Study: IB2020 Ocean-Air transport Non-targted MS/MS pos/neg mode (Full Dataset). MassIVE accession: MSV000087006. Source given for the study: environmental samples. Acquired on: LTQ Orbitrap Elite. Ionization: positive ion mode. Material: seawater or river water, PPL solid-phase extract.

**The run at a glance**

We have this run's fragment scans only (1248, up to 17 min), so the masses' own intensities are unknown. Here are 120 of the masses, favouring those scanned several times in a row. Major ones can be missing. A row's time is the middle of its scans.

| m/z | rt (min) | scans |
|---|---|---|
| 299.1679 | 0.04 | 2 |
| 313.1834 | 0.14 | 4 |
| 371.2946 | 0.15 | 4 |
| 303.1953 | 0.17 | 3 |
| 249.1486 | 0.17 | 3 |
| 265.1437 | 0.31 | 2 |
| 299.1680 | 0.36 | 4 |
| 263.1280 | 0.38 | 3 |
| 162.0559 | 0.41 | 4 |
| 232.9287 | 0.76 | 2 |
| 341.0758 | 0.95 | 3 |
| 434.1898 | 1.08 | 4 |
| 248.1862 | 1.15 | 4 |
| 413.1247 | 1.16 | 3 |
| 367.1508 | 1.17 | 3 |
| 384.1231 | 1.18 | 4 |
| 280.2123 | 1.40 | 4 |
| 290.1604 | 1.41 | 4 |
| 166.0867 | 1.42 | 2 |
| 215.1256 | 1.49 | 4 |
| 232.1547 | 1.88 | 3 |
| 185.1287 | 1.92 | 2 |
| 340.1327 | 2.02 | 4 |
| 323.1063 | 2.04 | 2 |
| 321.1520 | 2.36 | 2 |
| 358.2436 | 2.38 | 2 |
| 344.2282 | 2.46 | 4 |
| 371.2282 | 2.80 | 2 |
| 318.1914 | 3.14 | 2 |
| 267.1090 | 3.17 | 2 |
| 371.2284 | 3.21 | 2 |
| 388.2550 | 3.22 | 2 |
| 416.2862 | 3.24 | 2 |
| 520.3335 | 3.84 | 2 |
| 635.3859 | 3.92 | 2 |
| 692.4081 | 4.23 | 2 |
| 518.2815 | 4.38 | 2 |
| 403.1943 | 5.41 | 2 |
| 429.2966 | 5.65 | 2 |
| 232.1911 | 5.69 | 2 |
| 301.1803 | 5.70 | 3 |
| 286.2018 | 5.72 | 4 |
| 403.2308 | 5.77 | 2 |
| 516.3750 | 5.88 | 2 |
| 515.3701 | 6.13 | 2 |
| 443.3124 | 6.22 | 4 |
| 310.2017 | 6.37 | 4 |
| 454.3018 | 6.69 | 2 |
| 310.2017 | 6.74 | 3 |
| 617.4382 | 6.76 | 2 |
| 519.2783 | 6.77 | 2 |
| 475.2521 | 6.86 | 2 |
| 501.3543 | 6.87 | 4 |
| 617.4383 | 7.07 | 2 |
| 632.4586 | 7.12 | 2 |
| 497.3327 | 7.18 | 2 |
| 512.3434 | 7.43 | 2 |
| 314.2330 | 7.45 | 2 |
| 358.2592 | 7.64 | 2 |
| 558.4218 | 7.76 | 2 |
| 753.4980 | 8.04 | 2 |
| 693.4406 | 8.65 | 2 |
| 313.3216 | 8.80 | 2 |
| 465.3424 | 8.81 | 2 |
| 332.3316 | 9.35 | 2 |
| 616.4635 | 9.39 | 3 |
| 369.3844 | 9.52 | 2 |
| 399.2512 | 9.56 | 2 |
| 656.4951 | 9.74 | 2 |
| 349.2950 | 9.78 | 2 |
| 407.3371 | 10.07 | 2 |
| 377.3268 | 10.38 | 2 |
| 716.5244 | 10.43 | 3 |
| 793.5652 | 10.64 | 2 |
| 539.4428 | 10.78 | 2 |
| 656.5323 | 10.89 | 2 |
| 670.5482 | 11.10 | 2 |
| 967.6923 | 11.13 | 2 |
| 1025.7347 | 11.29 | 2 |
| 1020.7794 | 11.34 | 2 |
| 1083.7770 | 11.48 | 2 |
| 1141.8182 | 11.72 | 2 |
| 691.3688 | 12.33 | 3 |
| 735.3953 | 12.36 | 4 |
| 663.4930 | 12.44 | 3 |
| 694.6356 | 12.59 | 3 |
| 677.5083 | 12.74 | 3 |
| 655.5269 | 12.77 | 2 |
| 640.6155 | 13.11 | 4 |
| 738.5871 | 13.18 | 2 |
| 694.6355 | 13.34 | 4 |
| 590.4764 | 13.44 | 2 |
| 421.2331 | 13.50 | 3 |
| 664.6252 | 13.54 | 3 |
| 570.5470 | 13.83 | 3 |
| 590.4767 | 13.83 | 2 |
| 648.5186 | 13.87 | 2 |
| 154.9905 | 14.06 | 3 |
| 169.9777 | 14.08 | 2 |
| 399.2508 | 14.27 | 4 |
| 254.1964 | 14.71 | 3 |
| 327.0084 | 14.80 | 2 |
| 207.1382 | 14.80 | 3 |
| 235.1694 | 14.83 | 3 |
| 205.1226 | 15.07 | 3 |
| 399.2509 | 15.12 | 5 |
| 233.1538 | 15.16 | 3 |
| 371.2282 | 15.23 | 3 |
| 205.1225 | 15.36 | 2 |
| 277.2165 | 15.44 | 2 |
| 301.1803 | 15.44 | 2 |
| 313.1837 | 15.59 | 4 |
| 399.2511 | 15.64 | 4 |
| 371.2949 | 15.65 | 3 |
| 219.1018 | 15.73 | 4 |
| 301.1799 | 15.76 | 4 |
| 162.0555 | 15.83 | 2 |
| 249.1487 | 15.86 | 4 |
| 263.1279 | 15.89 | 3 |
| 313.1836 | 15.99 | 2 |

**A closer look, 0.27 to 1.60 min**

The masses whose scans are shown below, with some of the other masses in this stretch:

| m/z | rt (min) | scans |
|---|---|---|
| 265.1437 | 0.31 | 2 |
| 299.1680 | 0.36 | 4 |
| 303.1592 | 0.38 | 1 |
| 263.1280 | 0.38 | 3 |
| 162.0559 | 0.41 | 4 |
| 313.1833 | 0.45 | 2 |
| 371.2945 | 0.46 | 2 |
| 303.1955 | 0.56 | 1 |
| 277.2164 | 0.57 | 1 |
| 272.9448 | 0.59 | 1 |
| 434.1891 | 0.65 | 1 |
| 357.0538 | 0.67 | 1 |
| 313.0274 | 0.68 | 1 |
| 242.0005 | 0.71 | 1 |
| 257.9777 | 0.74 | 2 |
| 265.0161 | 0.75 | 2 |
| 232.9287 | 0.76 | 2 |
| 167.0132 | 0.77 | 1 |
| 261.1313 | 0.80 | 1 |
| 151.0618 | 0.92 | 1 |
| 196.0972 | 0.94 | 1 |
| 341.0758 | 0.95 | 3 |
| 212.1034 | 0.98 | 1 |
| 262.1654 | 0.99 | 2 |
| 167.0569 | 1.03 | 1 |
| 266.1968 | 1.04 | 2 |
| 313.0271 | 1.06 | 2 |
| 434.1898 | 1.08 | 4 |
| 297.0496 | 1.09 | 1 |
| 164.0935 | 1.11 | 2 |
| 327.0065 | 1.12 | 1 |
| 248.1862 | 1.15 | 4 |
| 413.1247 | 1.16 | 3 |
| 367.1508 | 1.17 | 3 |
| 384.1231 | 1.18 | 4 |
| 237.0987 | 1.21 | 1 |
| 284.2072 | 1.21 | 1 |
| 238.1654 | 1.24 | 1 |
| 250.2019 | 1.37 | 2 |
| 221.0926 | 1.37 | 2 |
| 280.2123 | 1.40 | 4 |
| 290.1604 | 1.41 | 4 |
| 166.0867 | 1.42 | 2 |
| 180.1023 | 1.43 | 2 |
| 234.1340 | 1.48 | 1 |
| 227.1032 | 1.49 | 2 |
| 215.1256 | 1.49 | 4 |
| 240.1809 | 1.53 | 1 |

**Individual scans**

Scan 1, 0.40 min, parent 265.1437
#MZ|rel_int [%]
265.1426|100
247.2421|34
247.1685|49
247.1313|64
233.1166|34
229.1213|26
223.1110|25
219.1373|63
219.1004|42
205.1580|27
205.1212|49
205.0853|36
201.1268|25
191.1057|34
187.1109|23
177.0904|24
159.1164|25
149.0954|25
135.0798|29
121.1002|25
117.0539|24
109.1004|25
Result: The ion is C15H21O4+.
Assigned peaks: 109.1004: C8H13+ | 117.0539: C5H9O3+ | 121.1002: C9H13+ | 135.0798: C9H11O+ | 149.0954: C10H13O+ | 159.1164: C12H15+ | 177.0904: C11H13O2+ | 187.1109: C13H15O+ | 191.1057: C12H15O2+ | 201.1268: C14H17O+ | 205.0853: C12H13O3+ | 205.1212: C13H17O2+ | 219.1004: C13H15O3+ | 219.1373: C14H19O2+ | 229.1213: C15H17O2+ | 233.1166: C14H17O3+ | 247.1313: C15H19O3+ | 265.1426: precursor

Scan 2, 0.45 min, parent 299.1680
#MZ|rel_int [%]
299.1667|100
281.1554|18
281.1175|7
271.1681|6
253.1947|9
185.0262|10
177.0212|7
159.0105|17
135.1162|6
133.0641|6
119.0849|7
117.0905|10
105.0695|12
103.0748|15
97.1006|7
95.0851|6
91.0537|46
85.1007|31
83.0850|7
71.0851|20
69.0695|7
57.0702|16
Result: The ion is C16H27O3S+. Class: Benzene and substituted derivatives.
Assigned peaks: 57.0702: C4H9+ | 69.0695: C5H9+ | 71.0851: C5H11+ | 83.0850: C6H11+ | 85.1007: C6H13+ | 91.0537: C7H7+ | 95.0851: C7H11+ | 97.1006: C7H13+ | 103.0748: C5H11O2+ | 105.0695: C8H9+ | 117.0905: C6H13O2+ | 119.0849: C9H11+ | 133.0641: C9H9O+ | 135.1162: C10H15+ | 159.0105: C6H7O3S+ | 185.0262: C8H9O3S+ | 281.1554: C16H25O2S+ | 299.1667: precursor

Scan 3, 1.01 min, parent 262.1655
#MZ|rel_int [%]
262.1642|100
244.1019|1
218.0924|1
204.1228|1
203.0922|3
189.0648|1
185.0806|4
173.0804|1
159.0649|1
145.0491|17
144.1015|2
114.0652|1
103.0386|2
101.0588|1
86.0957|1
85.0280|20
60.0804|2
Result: Level 3: CAR 5:0;O | C12H23NO5 | [M+H]+.
Assigned peaks: 60.0804: C3H10N+ | 85.0280: C4H5O2+ | 101.0588: C5H9O2+ | 103.0386: C4H7O3+ | 144.1015: C7H14NO2+ | 145.0491: C6H9O4+ | 159.0649: C7H11O4+ | 173.0804: C8H13O4+ | 185.0806: C9H13O4+ | 204.1228: C9H18NO4+ | 262.1642: precursor

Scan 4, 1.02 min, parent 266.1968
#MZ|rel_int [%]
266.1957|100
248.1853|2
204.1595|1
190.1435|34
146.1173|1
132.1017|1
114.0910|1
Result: Ion C12H28NO5+, likely [M+H]+ of C12H27NO5; structure open.
Assigned peaks: 190.1435: C9H20NO3+ | 248.1853: C12H26NO4+ | 266.1957: precursor
Candidates for C12H27NO5 [M+H]+, with the chance of each: CC(O)COCCN(CCO)CCOCC(C)O (in silico) 0.15 | OCCCOCCN(CCO)CCOCCCO (in silico) 0.05 | none of these 0.80

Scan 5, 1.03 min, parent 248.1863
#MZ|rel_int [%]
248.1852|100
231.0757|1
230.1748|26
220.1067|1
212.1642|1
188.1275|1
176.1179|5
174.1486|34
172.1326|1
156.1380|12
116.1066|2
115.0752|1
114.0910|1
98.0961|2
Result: Ion C12H26NO4+, likely [M+H]+ of C12H25NO4; structure open.
Assigned peaks: 98.0961: C6H12N+ | 116.1066: C6H14NO+ | 156.1380: C9H18NO+ | 172.1326: C9H18NO2+ | 174.1486: C9H20NO2+ | 230.1748: C12H24NO3+ | 248.1852: precursor

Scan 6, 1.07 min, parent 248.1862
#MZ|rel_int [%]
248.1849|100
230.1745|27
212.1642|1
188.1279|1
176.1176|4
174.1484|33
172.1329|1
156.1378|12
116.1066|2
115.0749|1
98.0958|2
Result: Ion C12H26NO4+, likely [M+H]+ of C12H25NO4; structure open.
Assigned peaks: 98.0958: C6H12N+ | 116.1066: C6H14NO+ | 156.1378: C9H18NO+ | 172.1329: C9H18NO2+ | 174.1484: C9H20NO2+ | 230.1745: C12H24NO3+ | 248.1849: precursor

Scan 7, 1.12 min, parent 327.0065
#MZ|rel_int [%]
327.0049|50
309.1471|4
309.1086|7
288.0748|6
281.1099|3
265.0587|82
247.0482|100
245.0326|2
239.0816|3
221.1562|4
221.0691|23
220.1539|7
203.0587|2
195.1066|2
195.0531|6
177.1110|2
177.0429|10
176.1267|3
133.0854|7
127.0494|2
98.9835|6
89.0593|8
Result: Losses from the precursor: SO3 to 247.0482. By mass alone: 89.0593 C4H9O2+.

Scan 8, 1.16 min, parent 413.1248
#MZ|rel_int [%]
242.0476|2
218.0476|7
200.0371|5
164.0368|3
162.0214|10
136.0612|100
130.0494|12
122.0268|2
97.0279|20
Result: Ion C15H21N6O6S+, likely [M+H]+ of C15H20N6O6S; structure open.
Assigned peaks: 97.0279: C5H5O2+ | 130.0494: C5H8NO3+ | 136.0612: C5H6N5+ | 162.0214: C5H8NO3S+ | 200.0371: C8H10NO3S+ | 218.0476: C8H12NO4S+
Candidates for C15H20N6O6S [M+H]+, with the chance of each: CC(=O)NC(CSCC1OC(n2cnc3c(N)ncnc32)C(O)C1O)C(=O)O (in silico) 0.22 | none of these 0.78

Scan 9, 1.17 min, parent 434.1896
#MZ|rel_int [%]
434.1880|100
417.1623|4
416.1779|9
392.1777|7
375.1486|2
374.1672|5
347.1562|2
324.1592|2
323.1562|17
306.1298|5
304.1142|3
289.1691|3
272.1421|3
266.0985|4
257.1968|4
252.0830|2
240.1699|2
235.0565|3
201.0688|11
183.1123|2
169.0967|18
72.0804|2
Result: Ion C17H32N5O4S2+, likely [M+H]+ of C17H31N5O4S2; structure open. This scan alone may not settle the call.
Assigned peaks: 72.0804: C4H10N+ | 169.0967: C8H13N2O2+ | 183.1123: C9H15N2O2+ | 240.1699: C12H22N3O2+ | 257.1968: C12H25N4O2+ | 266.0985: C9H20N3O2S2+ | 272.1421: C12H22N3O2S+ | 289.1691: C12H25N4O2S+ | 304.1142: C12H22N3O2S2+ | 306.1298: C12H24N3O2S2+ | 323.1562: C12H27N4O2S2+ | 347.1562: C14H27N4O2S2+ | 374.1672: C15H28N5O2S2+ | 392.1777: C15H30N5O3S2+ | 416.1779: C17H30N5O3S2+ | 434.1880: precursor

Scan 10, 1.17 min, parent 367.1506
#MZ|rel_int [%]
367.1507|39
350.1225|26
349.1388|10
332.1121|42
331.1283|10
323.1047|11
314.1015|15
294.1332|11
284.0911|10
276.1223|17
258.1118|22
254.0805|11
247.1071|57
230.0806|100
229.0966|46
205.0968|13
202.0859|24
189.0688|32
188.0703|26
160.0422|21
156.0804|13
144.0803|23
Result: Likely 1-beta-D-Glucopyranosyl-L-tryptophan, NC(Cc1cn(C2OC(CO)C(O)C(O)C2O)c2ccccc12)C(=O)O or a close isomer (C17H22N2O7, [M+H]+).
Assigned peaks: 144.0803: C10H10N+ | 156.0804: C11H10N+ | 188.0703: C11H10NO2+ | 189.0688: C15H9+ | 202.0859: C12H12NO2+ | 205.0968: C11H13N2O2+ | 229.0966: C13H13N2O2+ | 230.0806: C13H12NO3+ | 247.1071: C13H15N2O3+ | 254.0805: C15H12NO3+ | 258.1118: C15H16NO3+ | 276.1223: C15H18NO4+ | 284.0911: C16H14NO4+ | 294.1332: C15H20NO5+ | 314.1015: C17H16NO5+ | 331.1283: C17H19N2O5+ | 332.1121: C17H18NO6+ | 349.1388: C17H21N2O6+ | 350.1225: C17H20NO7+ | 367.1507: precursor

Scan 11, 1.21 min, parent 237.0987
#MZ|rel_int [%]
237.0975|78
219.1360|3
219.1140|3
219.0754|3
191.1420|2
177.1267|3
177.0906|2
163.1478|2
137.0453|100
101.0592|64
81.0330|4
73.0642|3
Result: Likely Didanosine, O=c1nc[nH]c2c1ncn2C1CCC(CO)O1 (C10H12N4O3, [M+H]+).
Assigned peaks: 81.0330: C5H5O+ | 101.0592: C5H9O2+ (*C1CCC(CO)O1) | 137.0453: C5H5N4O+ (*n1cnc2c(=O)nc[nH]c21) | 237.0975: precursor
Candidates for C10H12N4O3 [M+H]+, with the chance of each: Didanosine, O=c1nc[nH]c2c1ncn2C1CCC(CO)O1 0.72 | CC1OC(n2ncc3c(=O)[nH]cnc32)CC1O 0.05 | O=c1[nH]ncc2c1ncn2C1CCC(CO)O1 0.03 | none of these 0.20

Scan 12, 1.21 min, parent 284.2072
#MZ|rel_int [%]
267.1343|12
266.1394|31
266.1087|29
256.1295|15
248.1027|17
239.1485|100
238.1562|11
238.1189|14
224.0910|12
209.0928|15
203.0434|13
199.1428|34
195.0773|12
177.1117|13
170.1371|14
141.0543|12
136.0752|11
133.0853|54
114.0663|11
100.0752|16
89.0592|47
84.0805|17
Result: Ion C12H30NO6+, likely [M+NH4]+ of C12H26O6; structure open. Class: Organooxygen compounds. This scan alone may not settle the call.
Assigned peaks: 89.0592: C4H9O2+ | 133.0853: C6H13O3+ | 141.0543: C7H9O3+ | 239.1485: C10H23O6+
Candidates for C12H26O6 [M+NH4]+, with the chance of each: 3,6,9,12,15-Pentaoxaheptadecan-1-ol, CCOCCOCCOCCOCCOCCO 0.49 | none of these 0.51

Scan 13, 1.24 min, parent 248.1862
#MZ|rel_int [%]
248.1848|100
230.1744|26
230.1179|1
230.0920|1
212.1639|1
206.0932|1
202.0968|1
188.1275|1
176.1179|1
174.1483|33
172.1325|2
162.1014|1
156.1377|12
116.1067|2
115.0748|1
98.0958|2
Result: Ion C12H26NO4+, likely [M+H]+ of C12H25NO4; structure open.
Assigned peaks: 98.0958: C6H12N+ | 116.1067: C6H14NO+ | 156.1377: C9H18NO+ | 172.1325: C9H18NO2+ | 174.1483: C9H20NO2+ | 230.1744: C12H24NO3+ | 248.1848: precursor

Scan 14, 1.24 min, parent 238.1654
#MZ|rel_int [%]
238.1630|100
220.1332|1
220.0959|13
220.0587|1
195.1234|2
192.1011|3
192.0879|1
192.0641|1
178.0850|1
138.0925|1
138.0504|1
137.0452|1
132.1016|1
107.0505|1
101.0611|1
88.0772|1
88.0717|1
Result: The ion is C10H24NO5+. This scan alone may not settle the call.

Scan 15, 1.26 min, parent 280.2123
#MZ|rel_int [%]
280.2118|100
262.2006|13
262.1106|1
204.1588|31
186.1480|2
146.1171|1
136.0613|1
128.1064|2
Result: Ion C13H30NO5+, likely [M+H]+ of C13H29NO5; structure open.
Assigned peaks: 128.1064: C7H14NO+ | 186.1480: C10H20NO2+ | 204.1588: C10H22NO3+ | 262.2006: C13H28NO4+ | 280.2118: precursor

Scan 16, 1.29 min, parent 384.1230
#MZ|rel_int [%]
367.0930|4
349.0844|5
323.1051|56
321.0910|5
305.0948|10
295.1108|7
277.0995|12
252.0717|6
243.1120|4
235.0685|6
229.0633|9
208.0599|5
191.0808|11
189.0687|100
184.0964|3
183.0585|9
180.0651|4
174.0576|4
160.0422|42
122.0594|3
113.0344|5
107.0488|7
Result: Tentatively amoxicilloic acid, CC1(C)SC(C(NC(=O)C(N)c2ccc(O)cc2)C(=O)O)NC1C(=O)O or a related isomer (C16H21N3O6S, [M+H]+).
Assigned peaks: 107.0488: C7H7O+ | 113.0344: C4H5N2O2+ | 160.0422: C6H10NO2S+ | 174.0576: C7H12NO2S+ | 183.0585: C8H11N2OS+ | 191.0808: C10H11N2O2+ | 208.0599: C10H10NO4+ | 229.0633: C9H13N2O3S+ | 277.0995: C14H17N2O2S+ | 295.1108: C14H19N2O3S+ | 305.0948: C15H17N2O3S+ | 323.1051: C15H19N2O4S+ | 349.0844: C16H17N2O5S+

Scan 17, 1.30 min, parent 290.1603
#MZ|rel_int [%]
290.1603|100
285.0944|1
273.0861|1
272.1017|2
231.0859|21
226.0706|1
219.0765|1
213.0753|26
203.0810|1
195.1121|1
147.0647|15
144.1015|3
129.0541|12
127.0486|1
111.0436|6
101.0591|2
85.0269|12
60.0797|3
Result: CAR 6:1;O2, C13H23NO6, [M+H]+; acylcarnitine by its class-specific fragments.
Assigned peaks: 60.0797: C3H10N+ | 101.0591: C5H9O2+ | 111.0436: C6H7O2+ | 129.0541: C6H9O3+ | 144.1015: C7H14NO2+ | 147.0647: C6H11O4+ | 213.0753: C10H13O5+ | 231.0859: C10H15O6+ | 290.1603: precursor

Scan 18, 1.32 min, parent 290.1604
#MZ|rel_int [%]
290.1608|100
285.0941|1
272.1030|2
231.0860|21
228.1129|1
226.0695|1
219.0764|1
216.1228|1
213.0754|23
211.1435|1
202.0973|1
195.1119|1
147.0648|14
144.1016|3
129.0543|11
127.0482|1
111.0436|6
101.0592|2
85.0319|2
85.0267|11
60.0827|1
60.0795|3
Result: Fragments are those of a acylcarnitine. Mass fits CAR 6:1;O2, C13H23NO6, as [M+H]+.
Assigned peaks: 101.0592: C5H9O2+ | 111.0436: C6H7O2+ | 129.0543: C6H9O3+ | 144.1016: C7H14NO2+ | 147.0648: C6H11O4+ | 213.0754: C10H13O5+ | 231.0860: C10H15O6+ | 290.1608: precursor

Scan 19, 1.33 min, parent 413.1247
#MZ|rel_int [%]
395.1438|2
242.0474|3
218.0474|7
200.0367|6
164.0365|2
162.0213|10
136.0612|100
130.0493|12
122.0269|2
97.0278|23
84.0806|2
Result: Ion C15H21N6O6S+, likely [M+H]+ of C15H20N6O6S; structure open.
Assigned peaks: 97.0278: C5H5O2+ | 130.0493: C5H8NO3+ | 136.0612: C5H6N5+ | 162.0213: C5H8NO3S+ | 200.0367: C8H10NO3S+ | 218.0474: C8H12NO4S+
Candidates for C15H20N6O6S [M+H]+, with the chance of each: CC(=O)NC(CSCC1OC(n2cnc3c(N)ncnc32)C(O)C1O)C(=O)O (in silico) 0.22 | none of these 0.78

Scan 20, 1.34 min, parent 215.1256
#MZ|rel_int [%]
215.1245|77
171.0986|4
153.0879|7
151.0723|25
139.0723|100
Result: Tentatively 2-N,4-N-bis(methoxymethyl)-1,3,5-triazine-2,4,6-triamine, COCNc1nc(N)nc(NCOC)n1 or a related isomer (C7H14N6O2, [M+H]+).

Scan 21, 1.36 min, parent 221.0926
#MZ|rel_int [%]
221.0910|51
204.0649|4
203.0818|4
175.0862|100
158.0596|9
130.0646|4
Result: Tentatively Oxindolylalanine, NC(CC1C(=O)Nc2ccccc21)C(=O)O (C11H12N2O3, [M+H]+). Class: Indoles and derivatives.
Assigned peaks: 130.0646: C9H8N+ | 158.0596: C10H8NO+ | 175.0862: C10H11N2O+ | 204.0649: C11H10NO3+ | 221.0910: precursor
Candidates for C11H12N2O3 [M+H]+, with the chance of each: Oxindolylalanine, NC(CC1C(=O)Nc2ccccc21)C(=O)O 0.63 | O=C(O)C1CC2c3ccccc3NOC2N1 0.04 | 2-(3-amino-2-oxo-3,4-dihydro-1H-quinolin-4-yl)acetic acid, NC1C(=O)Nc2ccccc2C1CC(=O)O 0.04 | O=C(O)C1CC2(O)c3ccccc3NC2N1 0.03 | none of these 0.26

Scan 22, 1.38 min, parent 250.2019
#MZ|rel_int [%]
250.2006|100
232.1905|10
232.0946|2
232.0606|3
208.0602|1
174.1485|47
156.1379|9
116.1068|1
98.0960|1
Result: Ion C12H28NO4+, likely [M+H]+ of C12H27NO4; structure open.
Assigned peaks: 156.1379: C9H18NO+ | 174.1485: C9H20NO2+ | 232.1905: C12H26NO3+ | 250.2006: precursor
Candidates for C12H27NO4 [M+H]+, with the chance of each: CC(O)COC(C)CN(CC(C)O)CC(C)O (in silico) 0.13 | none of these 0.87

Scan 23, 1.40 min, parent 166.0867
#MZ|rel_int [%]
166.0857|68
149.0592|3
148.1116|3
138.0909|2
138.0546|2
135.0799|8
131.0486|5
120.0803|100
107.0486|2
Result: Likely Phenylalanine, NC(Cc1ccccc1)C(=O)O (C9H11NO2, [M+H]+).
Assigned peaks: 120.0803: C8H10N+ phenylalanine immonium | 131.0486: C9H7O+ | 166.0857: precursor
Candidates for C9H11NO2 [M+H]+, with the chance of each: Phenylalanine, NC(Cc1ccccc1)C(=O)O 0.75 | none of these 0.25

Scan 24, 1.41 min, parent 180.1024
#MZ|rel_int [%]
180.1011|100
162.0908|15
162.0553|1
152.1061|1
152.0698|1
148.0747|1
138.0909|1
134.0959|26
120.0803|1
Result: Ion C10H14NO2+, likely [M+H]+ of C10H13NO2; structure open.
Assigned peaks: 134.0959: C9H12N+ | 162.0908: C10H12NO+ | 180.1011: precursor
Candidates for C10H13NO2 [M+H]+, with the chance of each: N-Methylphenylalanine, CNC(Cc1ccccc1)C(=O)O 0.06 | fusaric acid, CCCCc1ccc(C(=O)O)nc1 0.04 | none of these 0.90

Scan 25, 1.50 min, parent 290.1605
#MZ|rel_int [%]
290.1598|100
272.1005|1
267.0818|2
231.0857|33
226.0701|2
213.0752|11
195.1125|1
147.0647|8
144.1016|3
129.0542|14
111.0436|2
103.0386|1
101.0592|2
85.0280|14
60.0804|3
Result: Level 3: CAR 6:1;O2 | C13H23NO6 | [M+H]+.
Assigned peaks: 60.0804: C3H10N+ | 85.0280: C4H5O2+ | 101.0592: C5H9O2+ | 103.0386: C4H7O3+ | 111.0436: C6H7O2+ | 129.0542: C6H9O3+ | 144.1016: C7H14NO2+ | 147.0647: C6H11O4+ | 213.0752: C10H13O5+ | 231.0857: C10H15O6+ | 290.1598: precursor

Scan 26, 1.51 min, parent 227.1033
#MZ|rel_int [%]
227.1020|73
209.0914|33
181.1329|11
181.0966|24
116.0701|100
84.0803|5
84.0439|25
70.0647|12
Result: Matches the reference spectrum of PyroGlu-Pro. Formula C10H14N2O4, ion [M+H]+, structure O=C1CCC(C(=O)N2CCCC2C(=O)O)N1.
Assigned peaks: 70.0647: C4H8N+ pyrrolinium (proline/pyrrolidine immonium) | 84.0439: C4H6NO+ (*C1CCC(=O)N1) | 84.0803: C5H10N+ | 116.0701: C5H10NO2+ | 181.0966: C9H13N2O2+ | 209.0914: C10H13N2O3+ | 227.1020: precursor

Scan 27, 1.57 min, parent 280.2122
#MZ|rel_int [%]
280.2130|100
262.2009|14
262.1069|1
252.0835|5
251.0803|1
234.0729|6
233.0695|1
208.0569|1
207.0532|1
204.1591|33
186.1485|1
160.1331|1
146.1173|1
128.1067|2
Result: Ranked ion formulas (unconfirmed): C13H30NO5+, score 0.94. If right, neutral C13H29NO5, [M+H]+. If C13H30NO5+: assigned product ions: 262.2009 C13H28NO4+, 204.1591 C10H22NO3+, 146.1173 C7H16NO2+, 128.1067 C7H14NO+. Losses from the precursor: H2O to 262.2009.

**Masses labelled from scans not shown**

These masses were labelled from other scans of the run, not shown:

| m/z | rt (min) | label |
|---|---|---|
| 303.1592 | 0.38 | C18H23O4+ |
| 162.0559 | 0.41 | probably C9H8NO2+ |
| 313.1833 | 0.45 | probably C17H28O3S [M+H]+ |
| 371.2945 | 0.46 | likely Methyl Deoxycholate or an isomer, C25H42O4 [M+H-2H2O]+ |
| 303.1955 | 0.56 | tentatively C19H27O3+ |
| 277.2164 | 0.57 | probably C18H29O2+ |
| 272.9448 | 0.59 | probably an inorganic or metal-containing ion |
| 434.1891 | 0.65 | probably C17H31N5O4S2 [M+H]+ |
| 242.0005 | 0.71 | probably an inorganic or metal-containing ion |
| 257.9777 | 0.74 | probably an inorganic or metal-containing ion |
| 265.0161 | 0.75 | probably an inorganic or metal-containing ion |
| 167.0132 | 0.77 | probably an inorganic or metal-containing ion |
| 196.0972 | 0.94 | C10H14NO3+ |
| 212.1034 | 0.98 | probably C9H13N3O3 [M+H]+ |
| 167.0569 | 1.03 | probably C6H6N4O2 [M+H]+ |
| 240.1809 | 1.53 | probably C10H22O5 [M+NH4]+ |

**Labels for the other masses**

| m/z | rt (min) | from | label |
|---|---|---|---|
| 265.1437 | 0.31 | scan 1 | C15H21O4+ |
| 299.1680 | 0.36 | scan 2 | C16H27O3S+ |
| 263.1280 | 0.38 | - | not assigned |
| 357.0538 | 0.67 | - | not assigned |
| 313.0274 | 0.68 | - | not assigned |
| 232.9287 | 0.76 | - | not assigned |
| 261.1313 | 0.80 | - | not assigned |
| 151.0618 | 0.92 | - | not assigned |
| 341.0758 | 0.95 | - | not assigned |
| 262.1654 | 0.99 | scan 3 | CAR 5:0;O, C12H23NO5 [M+H]+ |
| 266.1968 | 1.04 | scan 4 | probably C12H27NO5 [M+H]+ |
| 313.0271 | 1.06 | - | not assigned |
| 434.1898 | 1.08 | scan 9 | probably C17H31N5O4S2 [M+H]+ |
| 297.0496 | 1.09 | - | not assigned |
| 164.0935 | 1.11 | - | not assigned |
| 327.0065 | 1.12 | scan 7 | not assigned |
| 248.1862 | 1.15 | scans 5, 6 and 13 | probably C12H25NO4 [M+H]+ |
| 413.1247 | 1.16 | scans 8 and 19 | probably C15H20N6O6S [M+H]+ |
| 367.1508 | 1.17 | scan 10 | likely 1-beta-D-Glucopyranosyl-L-tryptophan or an isomer, C17H22N2O7 [M+H]+ |
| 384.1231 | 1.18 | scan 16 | tentatively amoxicilloic acid or an isomer, C16H21N3O6S [M+H]+ |
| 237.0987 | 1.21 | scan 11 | likely Didanosine, C10H12N4O3 [M+H]+ |
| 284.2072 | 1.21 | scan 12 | probably C12H26O6 [M+NH4]+ |
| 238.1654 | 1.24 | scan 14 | probably C10H24NO5+ |
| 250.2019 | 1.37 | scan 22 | probably C12H27NO4 [M+H]+ |
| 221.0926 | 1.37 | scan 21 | tentatively Oxindolylalanine, C11H12N2O3 [M+H]+ |
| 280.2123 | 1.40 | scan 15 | probably C13H29NO5 [M+H]+ |
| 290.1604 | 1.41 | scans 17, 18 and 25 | CAR 6:1;O2, C13H23NO6 [M+H]+ |
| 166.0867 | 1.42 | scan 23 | likely Phenylalanine, C9H11NO2 [M+H]+ |
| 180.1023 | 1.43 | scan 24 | probably C10H13NO2 [M+H]+ |
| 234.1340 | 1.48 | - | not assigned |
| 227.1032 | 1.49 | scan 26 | putatively PyroGlu-Pro, C10H14N2O4 [M+H]+ |
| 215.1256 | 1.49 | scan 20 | tentatively 2-N,4-N-bis(methoxymethyl)-1,3,5-triazine-2,4,6-triamine or an isomer, C7H14N6O2 [M+H]+, usually a lab contaminant |